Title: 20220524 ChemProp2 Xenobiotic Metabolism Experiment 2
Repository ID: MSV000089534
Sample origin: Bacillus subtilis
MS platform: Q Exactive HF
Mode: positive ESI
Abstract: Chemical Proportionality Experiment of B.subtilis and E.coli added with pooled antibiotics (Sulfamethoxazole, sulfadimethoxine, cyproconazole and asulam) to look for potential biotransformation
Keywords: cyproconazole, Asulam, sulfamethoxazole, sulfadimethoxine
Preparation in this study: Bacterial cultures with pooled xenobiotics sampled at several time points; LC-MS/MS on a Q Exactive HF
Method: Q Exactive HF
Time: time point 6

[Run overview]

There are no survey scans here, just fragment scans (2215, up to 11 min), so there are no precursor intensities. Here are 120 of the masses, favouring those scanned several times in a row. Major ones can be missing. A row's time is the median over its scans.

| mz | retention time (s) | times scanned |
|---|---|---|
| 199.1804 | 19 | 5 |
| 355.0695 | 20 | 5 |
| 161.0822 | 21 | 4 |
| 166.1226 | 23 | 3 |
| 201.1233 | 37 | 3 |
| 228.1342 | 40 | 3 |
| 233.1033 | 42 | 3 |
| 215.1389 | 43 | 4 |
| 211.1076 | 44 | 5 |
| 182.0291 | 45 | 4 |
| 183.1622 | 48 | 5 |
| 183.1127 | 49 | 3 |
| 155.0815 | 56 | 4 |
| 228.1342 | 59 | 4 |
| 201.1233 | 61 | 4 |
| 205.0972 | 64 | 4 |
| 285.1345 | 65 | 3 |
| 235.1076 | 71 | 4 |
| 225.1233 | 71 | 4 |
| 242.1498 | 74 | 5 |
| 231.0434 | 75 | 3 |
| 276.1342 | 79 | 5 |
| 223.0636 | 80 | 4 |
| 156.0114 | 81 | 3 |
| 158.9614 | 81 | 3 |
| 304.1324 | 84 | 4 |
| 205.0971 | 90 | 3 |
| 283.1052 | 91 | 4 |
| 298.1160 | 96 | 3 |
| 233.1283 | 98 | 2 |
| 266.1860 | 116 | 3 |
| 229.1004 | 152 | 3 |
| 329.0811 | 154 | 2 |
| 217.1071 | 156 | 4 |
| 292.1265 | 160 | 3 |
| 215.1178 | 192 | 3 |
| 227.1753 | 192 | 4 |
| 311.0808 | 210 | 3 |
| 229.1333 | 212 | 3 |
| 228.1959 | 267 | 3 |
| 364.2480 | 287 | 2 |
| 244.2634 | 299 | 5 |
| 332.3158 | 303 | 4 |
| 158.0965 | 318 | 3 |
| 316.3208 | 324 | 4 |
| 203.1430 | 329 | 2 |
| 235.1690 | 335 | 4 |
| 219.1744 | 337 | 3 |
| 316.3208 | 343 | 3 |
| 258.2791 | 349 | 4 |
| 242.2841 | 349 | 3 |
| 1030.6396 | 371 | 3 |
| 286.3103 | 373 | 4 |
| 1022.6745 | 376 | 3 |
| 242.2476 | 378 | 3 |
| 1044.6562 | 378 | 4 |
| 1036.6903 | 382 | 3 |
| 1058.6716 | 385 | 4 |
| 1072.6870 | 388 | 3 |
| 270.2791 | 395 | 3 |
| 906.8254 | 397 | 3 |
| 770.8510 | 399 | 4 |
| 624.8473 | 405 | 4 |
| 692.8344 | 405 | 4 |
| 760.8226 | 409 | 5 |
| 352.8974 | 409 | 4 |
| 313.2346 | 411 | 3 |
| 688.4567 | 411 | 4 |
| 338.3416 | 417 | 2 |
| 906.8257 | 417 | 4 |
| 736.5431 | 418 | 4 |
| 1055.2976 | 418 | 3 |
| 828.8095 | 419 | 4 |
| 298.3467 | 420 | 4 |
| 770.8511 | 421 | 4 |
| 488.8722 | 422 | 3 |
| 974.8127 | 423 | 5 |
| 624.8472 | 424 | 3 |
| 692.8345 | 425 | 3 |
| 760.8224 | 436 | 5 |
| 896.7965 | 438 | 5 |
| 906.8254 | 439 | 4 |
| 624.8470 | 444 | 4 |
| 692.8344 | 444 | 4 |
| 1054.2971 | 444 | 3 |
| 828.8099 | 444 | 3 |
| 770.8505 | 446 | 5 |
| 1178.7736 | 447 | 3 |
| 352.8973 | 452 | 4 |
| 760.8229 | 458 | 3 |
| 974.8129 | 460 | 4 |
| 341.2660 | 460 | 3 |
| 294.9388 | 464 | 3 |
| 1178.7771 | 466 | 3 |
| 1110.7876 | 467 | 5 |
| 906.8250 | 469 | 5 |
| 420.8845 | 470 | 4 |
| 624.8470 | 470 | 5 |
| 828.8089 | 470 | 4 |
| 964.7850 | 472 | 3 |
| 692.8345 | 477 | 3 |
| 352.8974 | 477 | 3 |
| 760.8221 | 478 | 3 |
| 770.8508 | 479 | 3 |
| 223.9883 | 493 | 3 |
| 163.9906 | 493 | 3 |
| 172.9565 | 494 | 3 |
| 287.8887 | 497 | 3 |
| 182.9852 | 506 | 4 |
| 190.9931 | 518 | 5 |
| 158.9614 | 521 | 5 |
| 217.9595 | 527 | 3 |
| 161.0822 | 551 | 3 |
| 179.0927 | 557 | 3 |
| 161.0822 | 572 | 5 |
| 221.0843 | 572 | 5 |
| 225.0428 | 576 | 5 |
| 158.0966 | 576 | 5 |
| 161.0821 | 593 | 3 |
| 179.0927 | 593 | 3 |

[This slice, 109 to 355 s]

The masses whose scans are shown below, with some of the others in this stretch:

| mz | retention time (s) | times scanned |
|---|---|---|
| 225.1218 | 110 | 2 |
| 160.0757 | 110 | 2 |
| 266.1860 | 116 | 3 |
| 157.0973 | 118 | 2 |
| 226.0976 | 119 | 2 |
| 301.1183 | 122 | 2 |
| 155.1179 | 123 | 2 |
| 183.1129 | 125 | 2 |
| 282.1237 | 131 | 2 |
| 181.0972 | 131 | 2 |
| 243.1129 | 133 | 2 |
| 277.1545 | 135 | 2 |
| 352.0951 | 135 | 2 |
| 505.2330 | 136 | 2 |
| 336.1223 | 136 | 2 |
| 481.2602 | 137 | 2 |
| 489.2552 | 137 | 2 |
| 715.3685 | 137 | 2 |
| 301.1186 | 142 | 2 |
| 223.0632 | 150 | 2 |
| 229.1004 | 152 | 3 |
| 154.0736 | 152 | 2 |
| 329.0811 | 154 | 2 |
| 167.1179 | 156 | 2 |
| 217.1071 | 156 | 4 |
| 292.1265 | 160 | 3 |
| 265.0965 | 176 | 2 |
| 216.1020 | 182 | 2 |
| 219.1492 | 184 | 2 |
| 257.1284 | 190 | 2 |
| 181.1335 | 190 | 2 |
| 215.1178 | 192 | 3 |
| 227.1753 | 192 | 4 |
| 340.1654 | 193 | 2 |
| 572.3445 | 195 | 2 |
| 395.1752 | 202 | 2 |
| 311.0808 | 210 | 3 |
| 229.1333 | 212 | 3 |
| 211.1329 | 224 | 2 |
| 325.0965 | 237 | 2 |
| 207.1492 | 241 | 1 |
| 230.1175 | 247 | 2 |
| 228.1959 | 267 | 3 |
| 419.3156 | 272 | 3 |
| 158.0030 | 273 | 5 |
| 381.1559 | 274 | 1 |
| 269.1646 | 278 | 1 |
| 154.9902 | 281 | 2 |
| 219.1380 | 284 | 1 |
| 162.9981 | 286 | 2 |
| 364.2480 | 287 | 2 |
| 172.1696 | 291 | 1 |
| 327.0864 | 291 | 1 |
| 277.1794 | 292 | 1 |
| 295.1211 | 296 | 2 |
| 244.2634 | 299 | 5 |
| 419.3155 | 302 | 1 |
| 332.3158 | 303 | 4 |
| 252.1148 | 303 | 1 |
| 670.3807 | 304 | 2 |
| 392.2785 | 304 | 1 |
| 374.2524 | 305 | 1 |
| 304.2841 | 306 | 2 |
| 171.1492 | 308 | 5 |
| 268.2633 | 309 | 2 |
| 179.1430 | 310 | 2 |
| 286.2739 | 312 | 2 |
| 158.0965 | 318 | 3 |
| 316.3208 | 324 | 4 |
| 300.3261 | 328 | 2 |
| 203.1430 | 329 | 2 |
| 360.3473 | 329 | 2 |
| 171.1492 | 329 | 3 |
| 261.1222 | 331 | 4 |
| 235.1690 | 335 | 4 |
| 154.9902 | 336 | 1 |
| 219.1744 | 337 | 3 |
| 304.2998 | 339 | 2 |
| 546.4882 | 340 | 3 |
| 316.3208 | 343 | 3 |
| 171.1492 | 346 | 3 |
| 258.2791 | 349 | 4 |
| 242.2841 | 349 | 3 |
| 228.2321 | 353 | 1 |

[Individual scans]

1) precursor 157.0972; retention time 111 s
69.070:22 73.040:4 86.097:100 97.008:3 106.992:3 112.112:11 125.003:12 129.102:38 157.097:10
Ion C7H13N2O2+, likely [M+H]+ of C7H12N2O2; structure open.
Assigned peaks: 69.070 C5H9+; 86.097 C5H12N+; 129.102 C6H13N2O+; 157.097 precursor
Candidates, with the chance of each: 5-isobutylhydantoin, CC(C)CC1NC(=O)NC1=O as [M+H]+: 14%; 5-butan-2-ylimidazolidine-2,4-dione, CCC(C)C1NC(=O)NC1=O as [M+H]+: 5%; CC(C)CC(NC(N)=O)C(=O)O as [M+H-H2O]+: 4%; other: 77%

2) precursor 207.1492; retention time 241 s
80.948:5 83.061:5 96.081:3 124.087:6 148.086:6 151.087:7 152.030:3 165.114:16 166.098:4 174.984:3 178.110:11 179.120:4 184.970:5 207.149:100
Best ion formula, uncertain: C12H19N2O+.
Assigned peaks: 83.061 C4H7N2+; 96.081 C6H10N+; 151.087 C8H11N2O+; 165.114 C10H15NO+•; 178.110 C10H14N2O+•; 207.149 precursor
Candidates for C12H18N2O [M+H]+, with the chance of each: N-[4-(diethylamino)phenyl]acetamide, CCN(CC)c1ccc(NC(C)=O)cc1: 13%; N-[3-(diethylamino)phenyl]acetamide, CCN(CC)c1cccc(NC(C)=O)c1: 3%; other: 84%

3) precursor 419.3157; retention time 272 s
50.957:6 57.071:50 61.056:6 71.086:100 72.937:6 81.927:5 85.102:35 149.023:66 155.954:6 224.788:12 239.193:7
Ion C26H43O4+, likely [M+H]+ of C26H42O4; structure open. Likely class: Benzene and substituted derivatives.
Assigned peaks: 57.071 C4H9+; 71.086 C5H11+; 85.102 C6H13+; 149.023 C8H5O3+

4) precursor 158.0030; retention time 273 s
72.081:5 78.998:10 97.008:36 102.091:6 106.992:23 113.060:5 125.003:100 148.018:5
Not annotated.

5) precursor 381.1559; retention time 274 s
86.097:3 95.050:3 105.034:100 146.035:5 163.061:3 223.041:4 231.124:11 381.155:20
Best ion formula, uncertain: C20H21N4O4+.
Assigned peaks: 105.034 C7H5O+; 146.035 C7H4N3O+; 231.124 C12H15N4O+; 381.155 precursor
Candidates for C20H20N4O4 [M+H]+, with the chance of each: CCC(C)C(C(=O)O)N(C(=O)c1ccccc1)C(=O)c1cccc(N=[N+]=[N-])c1 (in silico): 12%; other: 88%

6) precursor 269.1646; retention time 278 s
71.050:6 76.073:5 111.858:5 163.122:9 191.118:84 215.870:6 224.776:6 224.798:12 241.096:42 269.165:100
Ion C17H21N2O+, likely [M+H]+ of C17H20N2O; structure open. A better scan would help confirm this.
Assigned peaks: 71.050 C4H7O+; 163.122 C10H15N2+; 191.118 C11H15N2O+; 269.165 precursor

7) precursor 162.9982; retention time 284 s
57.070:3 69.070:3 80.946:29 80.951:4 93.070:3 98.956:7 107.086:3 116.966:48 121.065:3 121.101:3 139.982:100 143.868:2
Reads as inorganic or metal-containing ion.

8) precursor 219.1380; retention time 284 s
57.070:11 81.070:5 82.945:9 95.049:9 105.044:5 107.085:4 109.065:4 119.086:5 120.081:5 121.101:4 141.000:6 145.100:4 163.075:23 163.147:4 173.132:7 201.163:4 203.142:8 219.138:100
Candidate ion formulas, none certain: C14H19O2+, score 0.77. If C14H19O2+: peaks explained: 163.075 C10H11O2+, 121.101 C9H13+, 119.086 C9H11+, 109.065 C7H9O+, 107.085 C8H11+, 95.049 C6H7O+, 81.070 C6H9+, 57.070 C4H9+. Mass differences fit CH2O2 to 173.132, C4H8 to 163.075.

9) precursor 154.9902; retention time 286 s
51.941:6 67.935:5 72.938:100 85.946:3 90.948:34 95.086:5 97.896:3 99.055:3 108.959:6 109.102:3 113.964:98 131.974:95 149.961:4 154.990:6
Reads as inorganic or metal-containing ion.

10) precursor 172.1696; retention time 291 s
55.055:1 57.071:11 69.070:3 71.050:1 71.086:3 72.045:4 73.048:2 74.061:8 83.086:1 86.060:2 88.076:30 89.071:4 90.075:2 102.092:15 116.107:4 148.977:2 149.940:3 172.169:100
[M+H]+ of C10H21NO, probably Decanamide, CCCCCCCCCC(N)=O. Likely class: Fatty Acyls.
Assigned peaks: 55.055 C4H7+; 57.071 C4H9+; 69.070 C5H9+; 71.050 C4H7O+; 71.086 C5H11+; 72.045 C3H6NO+; 74.061 C3H8NO+; 83.086 C6H11+; 86.060 C4H8NO+; 88.076 C4H10NO+; 102.092 C5H12NO+; 116.107 C6H14NO+; 172.169 precursor
Candidates for C10H21NO [M+H]+, with the chance of each: Decanamide, CCCCCCCCCC(N)=O: 72%; other: 28%

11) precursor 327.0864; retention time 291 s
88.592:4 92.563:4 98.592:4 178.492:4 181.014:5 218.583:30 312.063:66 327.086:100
Best ion formula, uncertain: C18H15O6+.
Assigned peaks: 181.014 C8H5O5+; 312.063 C17H12O6+•; 327.086 precursor

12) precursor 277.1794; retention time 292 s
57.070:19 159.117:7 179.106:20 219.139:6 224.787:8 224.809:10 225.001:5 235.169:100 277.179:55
[M+H]+ of C17H24O3; a weak lead is (2,6-ditert-butyl-4-formylphenyl) acetate, CC(=O)Oc1c(C(C)(C)C)cc(C=O)cc1C(C)(C)C or something close to it.
Assigned peaks: 57.070 C4H9+; 159.117 C12H15+; 179.106 C11H15O2+; 235.169 C15H23O2+; 277.179 precursor
Candidates for C17H24O3 [M+H]+, with the chance of each: (2,6-ditert-butyl-4-formylphenyl) acetate, CC(=O)Oc1c(C(C)(C)C)cc(C=O)cc1C(C)(C)C: 21%; (2,4-ditert-butyl-6-formylphenyl) acetate, CC(=O)Oc1c(C=O)cc(C(C)(C)C)cc1C(C)(C)C: 5%; (3,6-ditert-butyl-2-formylphenyl) acetate, CC(=O)Oc1c(C(C)(C)C)ccc(C(C)(C)C)c1C=O: 3%; CC(=O)OC=C1C=C(C(C)(C)C)C(=O)C(C(C)(C)C)=C1: 3%; other: 68%

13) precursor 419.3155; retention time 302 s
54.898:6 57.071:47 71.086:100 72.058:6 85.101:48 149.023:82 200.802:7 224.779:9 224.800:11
Ion C26H43O4+, likely [M+H]+ of C26H42O4; structure open. Likely class: Benzene and substituted derivatives.
Assigned peaks: 57.071 C4H9+; 71.086 C5H11+; 85.101 C6H13+; 149.023 C8H5O3+

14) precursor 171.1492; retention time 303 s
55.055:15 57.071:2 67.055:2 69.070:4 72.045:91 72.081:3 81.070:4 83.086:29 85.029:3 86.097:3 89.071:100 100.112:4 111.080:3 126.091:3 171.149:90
Ion C9H19N2O+, likely [M+H]+ of C9H18N2O; structure open.
Assigned peaks: 55.055 C4H7+; 69.070 C5H9+; 72.045 C3H6NO+; 81.070 C6H9+; 83.086 C6H11+; 89.071 C3H9N2O+; 100.112 C6H14N+; 171.149 precursor
Candidates for C9H18N2O [M+H]+, with the chance of each: 3-Cyclohexyl-1,1-dimethylurea, CN(C)C(=O)NC1CCCCC1: 28%; other: 72%

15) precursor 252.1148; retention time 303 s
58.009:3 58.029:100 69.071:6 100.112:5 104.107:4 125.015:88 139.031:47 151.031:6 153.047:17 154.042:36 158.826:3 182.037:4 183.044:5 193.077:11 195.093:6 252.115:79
Ion C14H19ClNO+, likely [M+H]+ of C14H18ClNO; structure open. Likely class: Benzene and substituted derivatives.
Assigned peaks: 58.029 C2H4NO+; 69.071 C5H9+; 100.112 C6H14N+; 125.015 C7H6Cl+; 139.031 C8H8Cl+; 151.031 C9H8Cl+; 153.047 C9H10Cl+; 154.042 C8H9ClN+; 195.093 C12H16Cl+; 252.115 precursor

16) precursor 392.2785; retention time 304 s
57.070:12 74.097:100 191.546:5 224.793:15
Best ion formula, uncertain: C23H38NO4+. A better scan would help confirm this.
Assigned peaks: 57.070 C4H9+; 74.097 C4H12N+
Candidates for C23H37NO4 [M+H]+, with the chance of each: methyl 4-[11-(butylamino)-11-oxoundecoxy]benzoate, CCCCNC(=O)CCCCCCCCCCOc1ccc(C(=O)OC)cc1: 31%; CCN(CC)C(=O)C1CCC2C3CCC(=O)C(C)(CCC(=O)O)C3CCC12C: 17%; other: 52%

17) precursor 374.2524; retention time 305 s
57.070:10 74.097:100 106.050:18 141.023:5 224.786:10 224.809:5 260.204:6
Best ion formula, uncertain: C19H36NO6+.
Assigned peaks: 57.070 C4H9+; 74.097 C4H12N+; 106.050 C3H8NO3+

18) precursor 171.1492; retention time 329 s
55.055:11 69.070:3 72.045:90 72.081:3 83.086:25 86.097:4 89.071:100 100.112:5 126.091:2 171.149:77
Ion C9H19N2O+, likely [M+H]+ of C9H18N2O; structure open.
Assigned peaks: 55.055 C4H7+; 72.045 C3H6NO+; 83.086 C6H11+; 86.097 C5H12N+; 89.071 C3H9N2O+; 100.112 C6H14N+; 171.149 precursor
Candidates for C9H18N2O [M+H]+, with the chance of each: 3-Cyclohexyl-1,1-dimethylurea, CN(C)C(=O)NC1CCCCC1: 28%; other: 72%

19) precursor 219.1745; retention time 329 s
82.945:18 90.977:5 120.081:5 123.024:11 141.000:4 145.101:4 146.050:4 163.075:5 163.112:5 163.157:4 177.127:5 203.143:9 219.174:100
Mass differences fit C3H6 to 177.127, C4H8 to 163.112. Fragments with one fitting formula: 163.112 C11H15O+.

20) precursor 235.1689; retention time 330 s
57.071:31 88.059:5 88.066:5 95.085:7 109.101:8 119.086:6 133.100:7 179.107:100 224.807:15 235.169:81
[M+H]+ of C15H22O2, probably 3,5-Ditert-butyl-4-hydroxybenzaldehyde, CC(C)(C)c1cc(C=O)cc(C(C)(C)C)c1O.
Assigned peaks: 57.071 C4H9+; 95.085 C7H11+; 109.101 C8H13+; 119.086 C9H11+; 133.100 C10H13+; 179.107 C11H15O2+; 235.169 precursor
Candidates for C15H22O2 [M+H]+, with the chance of each: 3,5-Ditert-butyl-4-hydroxybenzaldehyde, CC(C)(C)c1cc(C=O)cc(C(C)(C)C)c1O: 85%; 3,5-Di-tert-butylsalicylaldehyde, CC(C)(C)c1cc(C=O)c(O)c(C(C)(C)C)c1: 6%; other: 9%

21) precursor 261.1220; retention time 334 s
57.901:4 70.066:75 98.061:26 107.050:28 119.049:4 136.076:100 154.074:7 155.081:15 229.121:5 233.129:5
Fragments with one fitting formula: 155.081 C7H11N2O2+, 136.076 C8H10NO+, 107.050 C7H7O+, 98.061 C5H8NO+. Often a marker: 136.076 (tyrosine immonium); isomers are possible.

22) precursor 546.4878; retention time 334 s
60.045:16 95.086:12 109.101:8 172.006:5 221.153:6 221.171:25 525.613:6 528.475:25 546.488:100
Best ion formula, uncertain: C35H64NO3+.

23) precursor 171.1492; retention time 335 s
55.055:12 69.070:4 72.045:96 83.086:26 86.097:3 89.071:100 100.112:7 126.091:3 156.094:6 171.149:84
Ion C9H19N2O+, likely [M+H]+ of C9H18N2O; structure open.
Assigned peaks: 55.055 C4H7+; 72.045 C3H6NO+; 83.086 C6H11+; 89.071 C3H9N2O+; 100.112 C6H14N+; 171.149 precursor
Candidates for C9H18N2O [M+H]+, with the chance of each: 3-Cyclohexyl-1,1-dimethylurea, CN(C)C(=O)NC1CCCCC1: 28%; other: 72%

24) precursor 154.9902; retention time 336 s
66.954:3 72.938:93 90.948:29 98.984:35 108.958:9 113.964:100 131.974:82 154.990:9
Reads as inorganic or metal-containing ion.

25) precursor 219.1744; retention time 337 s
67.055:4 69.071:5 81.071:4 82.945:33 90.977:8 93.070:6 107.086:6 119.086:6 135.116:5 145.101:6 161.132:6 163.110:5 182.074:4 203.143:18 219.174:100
Composition C15H23O+; not identified further.
Assigned peaks: 67.055 C5H7+; 69.071 C5H9+; 81.071 C6H9+; 93.070 C7H9+; 107.086 C8H11+; 119.086 C9H11+; 135.116 C10H15+; 145.101 C11H13+; 203.143 C14H19O+; 219.174 precursor

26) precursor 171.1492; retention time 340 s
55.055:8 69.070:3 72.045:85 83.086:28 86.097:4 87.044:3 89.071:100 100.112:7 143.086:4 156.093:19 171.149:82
Ion C9H19N2O+, likely [M+H]+ of C9H18N2O; structure open.
Assigned peaks: 55.055 C4H7+; 72.045 C3H6NO+; 83.086 C6H11+; 89.071 C3H9N2O+; 100.112 C6H14N+; 171.149 precursor
Candidates for C9H18N2O [M+H]+, with the chance of each: 3-Cyclohexyl-1,1-dimethylurea, CN(C)C(=O)NC1CCCCC1: 28%; other: 72%

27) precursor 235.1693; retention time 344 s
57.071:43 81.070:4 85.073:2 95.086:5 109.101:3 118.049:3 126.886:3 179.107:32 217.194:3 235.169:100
[M+H]+ of C15H22O2, probably 3,5-Ditert-butyl-4-hydroxybenzaldehyde, CC(C)(C)c1cc(C=O)cc(C(C)(C)C)c1O.
Assigned peaks: 57.071 C4H9+; 81.070 C6H9+; 95.086 C7H11+; 109.101 C8H13+; 179.107 C11H15O2+; 235.169 precursor
Candidates for C15H22O2 [M+H]+, with the chance of each: 3,5-Ditert-butyl-4-hydroxybenzaldehyde, CC(C)(C)c1cc(C=O)cc(C(C)(C)C)c1O: 86%; 3,5-Di-tert-butylsalicylaldehyde, CC(C)(C)c1cc(C=O)c(O)c(C(C)(C)C)c1: 6%; other: 8%

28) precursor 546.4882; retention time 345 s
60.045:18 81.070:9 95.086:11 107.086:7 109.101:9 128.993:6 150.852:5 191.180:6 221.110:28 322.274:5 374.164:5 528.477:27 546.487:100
Best ion formula, uncertain: C35H64NO3+.
Assigned peaks: 60.045 C2H6NO+; 81.070 C6H9+; 95.086 C7H11+; 107.086 C8H11+; 109.101 C8H13+; 191.180 C14H23+; 322.274 C20H36NO2+; 528.477 C35H62NO2+; 546.487 precursor

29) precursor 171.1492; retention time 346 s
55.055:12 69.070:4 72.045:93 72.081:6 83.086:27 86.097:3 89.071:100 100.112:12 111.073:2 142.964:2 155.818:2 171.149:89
Ion C9H19N2O+, likely [M+H]+ of C9H18N2O; structure open.
Assigned peaks: 55.055 C4H7+; 69.070 C5H9+; 72.045 C3H6NO+; 72.081 C4H10N+; 83.086 C6H11+; 89.071 C3H9N2O+; 100.112 C6H14N+; 171.149 precursor
Candidates for C9H18N2O [M+H]+, with the chance of each: 3-Cyclohexyl-1,1-dimethylurea, CN(C)C(=O)NC1CCCCC1: 28%; other: 72%

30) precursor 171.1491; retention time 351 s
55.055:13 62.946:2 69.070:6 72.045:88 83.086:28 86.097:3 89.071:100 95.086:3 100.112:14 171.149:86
Ion C9H19N2O+, likely [M+H]+ of C9H18N2O; structure open.
Assigned peaks: 55.055 C4H7+; 69.070 C5H9+; 72.045 C3H6NO+; 83.086 C6H11+; 89.071 C3H9N2O+; 100.112 C6H14N+; 171.149 precursor
Candidates for C9H18N2O [M+H]+, with the chance of each: 3-Cyclohexyl-1,1-dimethylurea, CN(C)C(=O)NC1CCCCC1: 28%; other: 72%

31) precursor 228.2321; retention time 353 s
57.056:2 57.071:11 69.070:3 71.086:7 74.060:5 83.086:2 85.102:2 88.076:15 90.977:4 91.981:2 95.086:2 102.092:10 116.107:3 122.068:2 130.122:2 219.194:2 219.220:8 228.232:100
Likely Tetradecanamide, CCCCCCCCCCCCCC(N)=O or a close isomer (C14H29NO, [M+H]+). Likely class: Fatty Acyls.
Assigned peaks: 57.071 C4H9+; 69.070 C5H9+; 71.086 C5H11+; 74.060 C3H8NO+; 83.086 C6H11+; 85.102 C6H13+; 88.076 C4H10NO+; 95.086 C7H11+; 102.092 C5H12NO+; 116.107 C6H14NO+; 130.122 C7H16NO+; 228.232 precursor

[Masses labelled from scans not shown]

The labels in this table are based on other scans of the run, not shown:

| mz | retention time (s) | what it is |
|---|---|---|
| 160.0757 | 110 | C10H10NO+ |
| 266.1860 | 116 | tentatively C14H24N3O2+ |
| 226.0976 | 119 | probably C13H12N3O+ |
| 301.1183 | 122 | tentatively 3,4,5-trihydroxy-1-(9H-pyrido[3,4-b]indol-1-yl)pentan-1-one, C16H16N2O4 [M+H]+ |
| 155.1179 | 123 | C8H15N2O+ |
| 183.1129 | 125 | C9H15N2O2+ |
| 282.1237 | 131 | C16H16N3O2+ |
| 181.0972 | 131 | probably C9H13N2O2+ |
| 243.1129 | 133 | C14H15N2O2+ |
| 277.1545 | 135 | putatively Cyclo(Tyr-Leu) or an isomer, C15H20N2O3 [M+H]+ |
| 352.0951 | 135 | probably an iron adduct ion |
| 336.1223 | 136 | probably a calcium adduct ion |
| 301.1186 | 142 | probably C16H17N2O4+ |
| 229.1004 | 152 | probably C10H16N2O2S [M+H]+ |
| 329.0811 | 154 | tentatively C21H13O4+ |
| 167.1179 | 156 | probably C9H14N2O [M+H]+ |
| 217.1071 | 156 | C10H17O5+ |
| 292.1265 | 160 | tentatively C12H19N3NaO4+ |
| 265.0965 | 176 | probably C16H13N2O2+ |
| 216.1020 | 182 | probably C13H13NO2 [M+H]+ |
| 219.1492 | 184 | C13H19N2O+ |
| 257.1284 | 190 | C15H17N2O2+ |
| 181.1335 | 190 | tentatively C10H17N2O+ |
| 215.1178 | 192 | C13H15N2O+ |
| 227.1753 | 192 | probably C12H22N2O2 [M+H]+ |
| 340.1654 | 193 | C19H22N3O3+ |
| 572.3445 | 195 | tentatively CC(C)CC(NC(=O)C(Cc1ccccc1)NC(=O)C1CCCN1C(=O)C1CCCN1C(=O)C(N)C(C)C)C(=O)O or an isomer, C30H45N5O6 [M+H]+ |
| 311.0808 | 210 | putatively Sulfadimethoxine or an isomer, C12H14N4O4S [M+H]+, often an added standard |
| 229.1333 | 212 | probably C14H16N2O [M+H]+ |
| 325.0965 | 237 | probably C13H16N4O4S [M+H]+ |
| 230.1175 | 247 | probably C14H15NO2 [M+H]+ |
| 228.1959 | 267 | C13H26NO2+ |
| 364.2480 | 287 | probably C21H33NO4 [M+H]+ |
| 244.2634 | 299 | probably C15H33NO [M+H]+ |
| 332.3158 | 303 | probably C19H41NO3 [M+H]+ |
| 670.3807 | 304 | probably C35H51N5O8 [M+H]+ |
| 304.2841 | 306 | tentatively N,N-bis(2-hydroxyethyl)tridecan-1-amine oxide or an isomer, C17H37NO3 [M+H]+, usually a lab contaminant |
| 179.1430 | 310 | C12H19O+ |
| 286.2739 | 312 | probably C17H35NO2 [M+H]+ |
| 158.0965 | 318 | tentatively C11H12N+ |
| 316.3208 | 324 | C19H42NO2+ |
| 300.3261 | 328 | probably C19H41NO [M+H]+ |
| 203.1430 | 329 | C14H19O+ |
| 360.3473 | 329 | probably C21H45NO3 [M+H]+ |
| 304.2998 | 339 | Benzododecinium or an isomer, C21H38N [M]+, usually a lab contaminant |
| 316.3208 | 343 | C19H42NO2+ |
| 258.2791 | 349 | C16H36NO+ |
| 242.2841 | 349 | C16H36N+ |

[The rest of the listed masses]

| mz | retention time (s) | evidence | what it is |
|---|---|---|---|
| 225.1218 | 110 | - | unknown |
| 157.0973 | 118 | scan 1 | probably C7H12N2O2 [M+H]+ |
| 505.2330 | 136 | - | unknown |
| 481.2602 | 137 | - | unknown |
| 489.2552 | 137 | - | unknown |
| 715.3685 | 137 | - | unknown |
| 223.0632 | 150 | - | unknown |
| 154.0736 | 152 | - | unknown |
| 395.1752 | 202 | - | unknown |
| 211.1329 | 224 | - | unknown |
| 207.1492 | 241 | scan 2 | tentatively C12H19N2O+ |
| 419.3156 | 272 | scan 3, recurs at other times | probably C26H42O4 [M+H]+ (perhaps background, or a peak's tail) |
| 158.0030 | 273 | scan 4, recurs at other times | unknown (perhaps background, or a peak's tail) |
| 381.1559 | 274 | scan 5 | tentatively C20H21N4O4+ |
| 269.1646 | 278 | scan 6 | probably C17H20N2O [M+H]+ |
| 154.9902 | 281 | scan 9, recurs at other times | probably an inorganic or metal-containing ion (perhaps background, or a peak's tail) |
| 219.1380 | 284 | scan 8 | unknown |
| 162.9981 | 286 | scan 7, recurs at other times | probably an inorganic or metal-containing ion (perhaps background, or a peak's tail) |
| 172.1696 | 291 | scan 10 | likely Decanamide, C10H21NO [M+H]+ |
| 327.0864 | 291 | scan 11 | tentatively C18H15O6+ |
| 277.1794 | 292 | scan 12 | tentatively (2,6-ditert-butyl-4-formylphenyl) acetate or an isomer, C17H24O3 [M+H]+, usually a lab contaminant |
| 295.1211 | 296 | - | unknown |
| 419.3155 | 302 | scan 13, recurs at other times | probably C26H42O4 [M+H]+ (perhaps background, or a peak's tail) |
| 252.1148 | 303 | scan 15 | probably C14H18ClNO [M+H]+ |
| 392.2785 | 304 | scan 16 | tentatively C23H38NO4+ |
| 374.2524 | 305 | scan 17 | tentatively C19H36NO6+ |
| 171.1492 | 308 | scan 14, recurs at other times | probably C9H18N2O [M+H]+ (perhaps background, or a peak's tail) |
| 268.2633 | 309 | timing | probably [M+H-H2O]+ of the molecule that gives 286.2739 (C17H35NO2) |
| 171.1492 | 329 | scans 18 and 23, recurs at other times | probably C9H18N2O [M+H]+ (perhaps background, or a peak's tail) |
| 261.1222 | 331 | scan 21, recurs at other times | unknown (perhaps background, or a peak's tail) |
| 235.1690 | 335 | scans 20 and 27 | likely 3,5-Ditert-butyl-4-hydroxybenzaldehyde, C15H22O2 [M+H]+, usually a lab contaminant |
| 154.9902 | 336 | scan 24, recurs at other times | probably an inorganic or metal-containing ion (perhaps background, or a peak's tail) |
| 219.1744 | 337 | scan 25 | C15H23O+ |
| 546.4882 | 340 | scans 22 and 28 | tentatively C35H64NO3+ |
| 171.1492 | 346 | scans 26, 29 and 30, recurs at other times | probably C9H18N2O [M+H]+ (perhaps background, or a peak's tail) |
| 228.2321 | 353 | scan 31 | likely Tetradecanamide or an isomer, C14H29NO [M+H]+, usually a lab contaminant |

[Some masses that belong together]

- At 312 s, 2 masses probably come from one molecule, C17H35NO2: 286.2739 [M+H]+ and 268.2633 [M+H-H2O]+.